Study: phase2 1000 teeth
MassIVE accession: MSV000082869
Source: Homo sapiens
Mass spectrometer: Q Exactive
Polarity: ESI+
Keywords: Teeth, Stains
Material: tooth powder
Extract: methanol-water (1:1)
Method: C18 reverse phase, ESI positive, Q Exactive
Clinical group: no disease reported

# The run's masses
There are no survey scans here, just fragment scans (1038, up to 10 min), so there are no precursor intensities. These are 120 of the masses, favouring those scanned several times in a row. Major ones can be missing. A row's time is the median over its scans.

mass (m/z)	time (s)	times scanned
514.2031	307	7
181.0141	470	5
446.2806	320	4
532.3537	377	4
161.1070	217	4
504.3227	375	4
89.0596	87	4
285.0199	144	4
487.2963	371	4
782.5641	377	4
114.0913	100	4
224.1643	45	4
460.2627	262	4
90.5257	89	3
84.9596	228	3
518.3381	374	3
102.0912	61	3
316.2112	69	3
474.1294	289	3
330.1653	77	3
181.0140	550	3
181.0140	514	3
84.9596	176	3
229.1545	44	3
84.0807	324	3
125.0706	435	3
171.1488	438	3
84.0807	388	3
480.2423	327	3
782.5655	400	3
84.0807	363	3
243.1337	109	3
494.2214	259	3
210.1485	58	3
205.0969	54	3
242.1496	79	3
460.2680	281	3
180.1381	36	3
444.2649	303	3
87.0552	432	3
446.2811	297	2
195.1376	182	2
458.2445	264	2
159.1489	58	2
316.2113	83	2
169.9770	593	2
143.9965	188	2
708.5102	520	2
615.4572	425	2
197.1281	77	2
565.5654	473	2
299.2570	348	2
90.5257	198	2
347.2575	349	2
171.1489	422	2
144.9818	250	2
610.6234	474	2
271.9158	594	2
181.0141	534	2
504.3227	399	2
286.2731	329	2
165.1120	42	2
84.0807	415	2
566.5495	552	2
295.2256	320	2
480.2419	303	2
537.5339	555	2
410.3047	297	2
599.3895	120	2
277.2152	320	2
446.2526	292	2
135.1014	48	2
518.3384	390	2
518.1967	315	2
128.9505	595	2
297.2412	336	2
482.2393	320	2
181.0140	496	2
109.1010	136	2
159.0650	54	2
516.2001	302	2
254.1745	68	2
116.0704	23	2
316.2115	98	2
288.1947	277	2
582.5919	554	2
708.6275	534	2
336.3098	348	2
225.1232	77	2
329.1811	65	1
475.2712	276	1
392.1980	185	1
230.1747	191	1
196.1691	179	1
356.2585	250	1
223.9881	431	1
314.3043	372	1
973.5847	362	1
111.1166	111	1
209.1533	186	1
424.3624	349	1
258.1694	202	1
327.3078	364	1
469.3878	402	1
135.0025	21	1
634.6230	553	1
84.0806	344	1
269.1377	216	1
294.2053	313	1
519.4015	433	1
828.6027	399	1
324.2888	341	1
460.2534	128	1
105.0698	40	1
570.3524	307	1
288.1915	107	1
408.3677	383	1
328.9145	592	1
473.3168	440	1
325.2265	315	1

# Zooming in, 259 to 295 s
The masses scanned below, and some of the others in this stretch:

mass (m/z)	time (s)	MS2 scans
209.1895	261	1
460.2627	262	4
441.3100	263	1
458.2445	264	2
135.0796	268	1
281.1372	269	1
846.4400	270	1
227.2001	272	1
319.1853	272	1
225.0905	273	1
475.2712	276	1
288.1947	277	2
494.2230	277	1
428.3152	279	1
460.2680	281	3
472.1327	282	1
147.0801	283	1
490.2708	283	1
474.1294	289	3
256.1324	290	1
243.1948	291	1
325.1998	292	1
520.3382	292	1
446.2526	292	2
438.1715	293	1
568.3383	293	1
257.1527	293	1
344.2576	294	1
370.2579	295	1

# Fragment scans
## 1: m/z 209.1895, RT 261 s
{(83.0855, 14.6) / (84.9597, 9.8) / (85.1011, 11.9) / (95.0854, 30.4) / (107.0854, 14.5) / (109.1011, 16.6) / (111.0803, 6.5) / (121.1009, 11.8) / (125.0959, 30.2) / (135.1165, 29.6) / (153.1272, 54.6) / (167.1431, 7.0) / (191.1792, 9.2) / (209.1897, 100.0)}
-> Composition C14H25O+; not identified further. (p = 1.00).
Peaks:
83.0855 C6H11+ (loss of C8H14O)
85.1011 C6H13+ (loss of C8H12O)
95.0854 C7H11+ (loss of C7H14O)
107.0854 C8H11+ (loss of C6H14O)
109.1011 C8H13+ (loss of C6H12O)
111.0803 C7H11O+ (loss of C7H14)
121.1009 C9H13+ (loss of C5H12O)
125.0959 C8H13O+ (loss of C6H12)
135.1165 C10H15+ (loss of C4H10O)
153.1272 C10H17O+ (loss of C4H8)
167.1431 C11H19O+ (loss of C3H6)
191.1792 C14H23+ (loss of H2O)
209.1897 C14H25O+ precursor

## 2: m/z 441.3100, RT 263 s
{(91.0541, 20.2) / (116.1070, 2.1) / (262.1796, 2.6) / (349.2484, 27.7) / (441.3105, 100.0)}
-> Composition C27H41N2O3+; not identified further. (p = 1.00).
Peaks:
91.0541 C7H7+
116.1070 C6H14NO+
262.1796 C16H24NO2+ (loss of C11H17NO)
349.2484 C20H33N2O3+ (loss of C7H8)
441.3105 C27H41N2O3+ precursor

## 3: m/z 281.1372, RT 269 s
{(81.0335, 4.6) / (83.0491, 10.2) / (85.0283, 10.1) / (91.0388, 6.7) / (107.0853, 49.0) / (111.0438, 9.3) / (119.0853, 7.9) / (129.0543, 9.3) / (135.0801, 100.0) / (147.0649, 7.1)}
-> Composition C15H21O5+; not identified further. (p = 0.99).
Peaks:
81.0335 C5H5O+
83.0491 C5H7O+ (loss of C10H14O4)
85.0283 C4H5O2+ (loss of C11H16O3)
91.0388 C3H7O3+ (loss of C12H14O2)
107.0853 C8H11+ (loss of C7H10O5)
111.0438 C6H7O2+ (loss of C9H14O3)
119.0853 C9H11+ (loss of C6H10O5)
129.0543 C6H9O3+ (loss of C9H12O2)
135.0801 C9H11O+ (loss of C6H10O4)
147.0649 C6H11O4+ (loss of C9H10O)
Ranked candidates for C15H22O6 [M+H-H2O]+:
Cc1ccc(C2OC(CO)C(O)C(C(O)CO)O2)cc1C (0.09)
Cc1ccc(C2OCC(O)C(C(O)C(O)CO)O2)c(C)c1 (0.05)
not listed (0.86)

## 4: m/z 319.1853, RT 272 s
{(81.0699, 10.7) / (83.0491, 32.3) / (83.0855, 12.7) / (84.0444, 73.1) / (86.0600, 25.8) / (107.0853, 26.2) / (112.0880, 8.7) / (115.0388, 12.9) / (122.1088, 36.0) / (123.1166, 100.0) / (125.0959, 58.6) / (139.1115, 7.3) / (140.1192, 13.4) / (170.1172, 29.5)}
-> C14H27N2O6+; most likely C14H23NO6 as [M+NH4]+. No structure assigned. Another ion of the same compound would help confirm this. (p = 0.89).
Peaks:
81.0699 C6H9+
83.0491 C5H7O+
83.0855 C6H11+
84.0444 C4H6NO+
86.0600 C4H8NO+
107.0853 C8H11+
115.0388 C5H7O3+
123.1166 C9H15+ (loss of C5H12N2O6)
125.0959 C8H13O+ (loss of C6H14N2O5)
139.1115 C9H15O+ (loss of C5H12N2O5)
170.1172 C9H16NO2+ (loss of C5H11NO4)

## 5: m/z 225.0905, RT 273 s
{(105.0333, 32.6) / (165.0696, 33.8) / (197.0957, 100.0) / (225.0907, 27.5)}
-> Composition C15H13O2+; not identified further. (p = 1.00).
Peaks:
105.0333 C7H5O+ (loss of C8H8O)
165.0696 C13H9+ (loss of C2H4O2)
197.0957 C14H13O+ (loss of CO)
225.0907 C15H13O2+ precursor

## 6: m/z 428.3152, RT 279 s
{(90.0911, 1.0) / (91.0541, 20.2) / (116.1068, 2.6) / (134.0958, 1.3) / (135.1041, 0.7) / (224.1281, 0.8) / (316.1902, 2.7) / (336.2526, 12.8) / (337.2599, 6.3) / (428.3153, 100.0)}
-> Composition C27H42NO3+; not identified further. (p = 1.00).
Peaks:
90.0911 C4H12NO+
91.0541 C7H7+
116.1068 C6H14NO+
134.0958 C9H12N+
224.1281 C12H18NO3+
316.1902 C19H26NO3+ (loss of C8H16)
336.2526 C20H34NO3+ (loss of C7H8)
337.2599 C20H35NO3+•
428.3153 C27H42NO3+ precursor

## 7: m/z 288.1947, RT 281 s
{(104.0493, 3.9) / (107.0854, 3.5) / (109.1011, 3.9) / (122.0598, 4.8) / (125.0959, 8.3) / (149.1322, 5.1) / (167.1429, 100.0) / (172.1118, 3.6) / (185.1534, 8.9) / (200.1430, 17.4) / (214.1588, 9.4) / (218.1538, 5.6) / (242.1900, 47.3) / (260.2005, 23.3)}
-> Composition C18H26NO2+; not identified further. (p = 0.99).
Peaks:
122.0598 C7H8NO+ (loss of C11H18O)
125.0959 C8H13O+ (loss of C10H13NO)
149.1322 C11H17+ (loss of C7H9NO2)
167.1429 C11H19O+ (loss of C7H7NO)
185.1534 C11H21O2+ (loss of C7H5N)
200.1430 C14H18N+ (loss of C4H8O2)
214.1588 C15H20N+ (loss of C3H6O2)
218.1538 C14H20NO+ (loss of C4H6O)
242.1900 C17H24N+ (loss of CH2O2)
260.2005 C17H26NO+ (loss of CO)

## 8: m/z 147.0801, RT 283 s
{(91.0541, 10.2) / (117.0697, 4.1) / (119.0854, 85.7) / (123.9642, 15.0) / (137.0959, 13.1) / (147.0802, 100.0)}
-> Composition C10H11O+; not identified further. (p = 1.00). Likely class: Benzene and substituted derivatives.
Peaks:
91.0541 C7H7+ (loss of C3H4O)
117.0697 C9H9+ (loss of CH2O)
119.0854 C9H11+ (loss of CO)
147.0802 C10H11O+ precursor

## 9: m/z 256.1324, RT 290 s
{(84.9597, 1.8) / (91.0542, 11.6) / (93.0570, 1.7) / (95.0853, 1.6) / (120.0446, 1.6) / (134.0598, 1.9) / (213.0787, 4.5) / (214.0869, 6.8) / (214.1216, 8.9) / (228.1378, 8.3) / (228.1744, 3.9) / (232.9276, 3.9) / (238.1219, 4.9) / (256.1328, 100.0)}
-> Composition C16H18NO2+; not identified further. (p = 0.98).
Peaks:
91.0542 C7H7+ (loss of C9H11NO2)
95.0853 C7H11+ (loss of C9H7NO2)
120.0446 C7H6NO+ (loss of C9H12O)
134.0598 C8H8NO+ (loss of C8H10O)
213.0787 C13H11NO2+•
214.0869 C13H12NO2+ (loss of C3H6)
214.1216 C14H16NO+ (loss of C2H2O)
228.1378 C15H18NO+ (loss of CO)
238.1219 C16H16NO+ (loss of H2O)
256.1328 C16H18NO2+ precursor
Ranked candidates for C16H17NO2 [M+H]+:
Cc1cc(O)c(C(C)C)cc1N=C1C=CC(=O)C=C1 (0.07)
1-[2-(4-propylphenoxy)-3-pyridinyl]ethanone, CCCc1ccc(Oc2ncccc2C(C)=O)cc1 (0.04)
not listed (0.89)

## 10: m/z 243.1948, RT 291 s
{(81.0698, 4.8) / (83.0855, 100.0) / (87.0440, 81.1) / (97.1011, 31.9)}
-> Composition C14H27O3+; not identified further. (p = 1.00).
Peaks:
81.0698 C6H9+ (loss of C8H18O3)
83.0855 C6H11+ (loss of C8H16O3)
87.0440 C4H7O2+ (loss of C10H20O)
97.1011 C7H13+ (loss of C7H14O3)

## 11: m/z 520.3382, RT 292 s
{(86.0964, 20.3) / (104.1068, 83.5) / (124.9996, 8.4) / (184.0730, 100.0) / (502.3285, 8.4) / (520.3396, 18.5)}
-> Fragments are those of a lysophosphatidylcholine. Mass fits LPC 18:2, C26H50NO7P, as [M+H]+.
Peaks:
86.0964 C5H12N+
104.1068 C5H14NO+
124.9996 C2H6O4P+
184.0730 C5H15NO4P+
502.3285 C26H49NO6P+ (loss of H2O)
520.3396 C26H51NO7P+ precursor

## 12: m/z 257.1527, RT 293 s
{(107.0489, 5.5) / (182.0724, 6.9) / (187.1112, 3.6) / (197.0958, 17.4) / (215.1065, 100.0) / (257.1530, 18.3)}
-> Composition C17H21O2+; not identified further. (p = 1.00). Likely class: Prenol lipids.
Peaks:
107.0489 C7H7O+ (loss of C10H14O)
197.0958 C14H13O+ (loss of C3H8O)
215.1065 C14H15O2+ (loss of C3H6)
257.1530 C17H21O2+ precursor

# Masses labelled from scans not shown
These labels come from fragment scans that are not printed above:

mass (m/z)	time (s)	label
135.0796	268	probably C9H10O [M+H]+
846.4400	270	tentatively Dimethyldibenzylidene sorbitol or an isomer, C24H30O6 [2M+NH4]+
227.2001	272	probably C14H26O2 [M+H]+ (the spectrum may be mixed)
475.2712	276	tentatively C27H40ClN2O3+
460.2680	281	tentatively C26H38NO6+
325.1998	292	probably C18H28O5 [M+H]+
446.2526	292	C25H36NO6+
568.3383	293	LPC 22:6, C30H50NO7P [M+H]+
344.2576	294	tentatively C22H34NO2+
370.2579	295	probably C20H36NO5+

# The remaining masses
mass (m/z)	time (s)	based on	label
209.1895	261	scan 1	C14H25O+
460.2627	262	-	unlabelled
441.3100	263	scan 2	C27H41N2O3+
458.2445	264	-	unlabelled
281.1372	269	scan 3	C15H21O5+
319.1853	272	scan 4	probably C14H23NO6 [M+NH4]+
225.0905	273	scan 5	C15H13O2+
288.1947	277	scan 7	C18H26NO2+
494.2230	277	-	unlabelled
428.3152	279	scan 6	C27H42NO3+
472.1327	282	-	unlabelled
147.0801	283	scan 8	C10H11O+
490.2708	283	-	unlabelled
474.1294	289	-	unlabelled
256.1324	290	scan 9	C16H18NO2+
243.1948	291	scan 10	C14H27O3+
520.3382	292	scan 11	LPC 18:2, C26H50NO7P [M+H]+
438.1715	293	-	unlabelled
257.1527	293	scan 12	C17H21O2+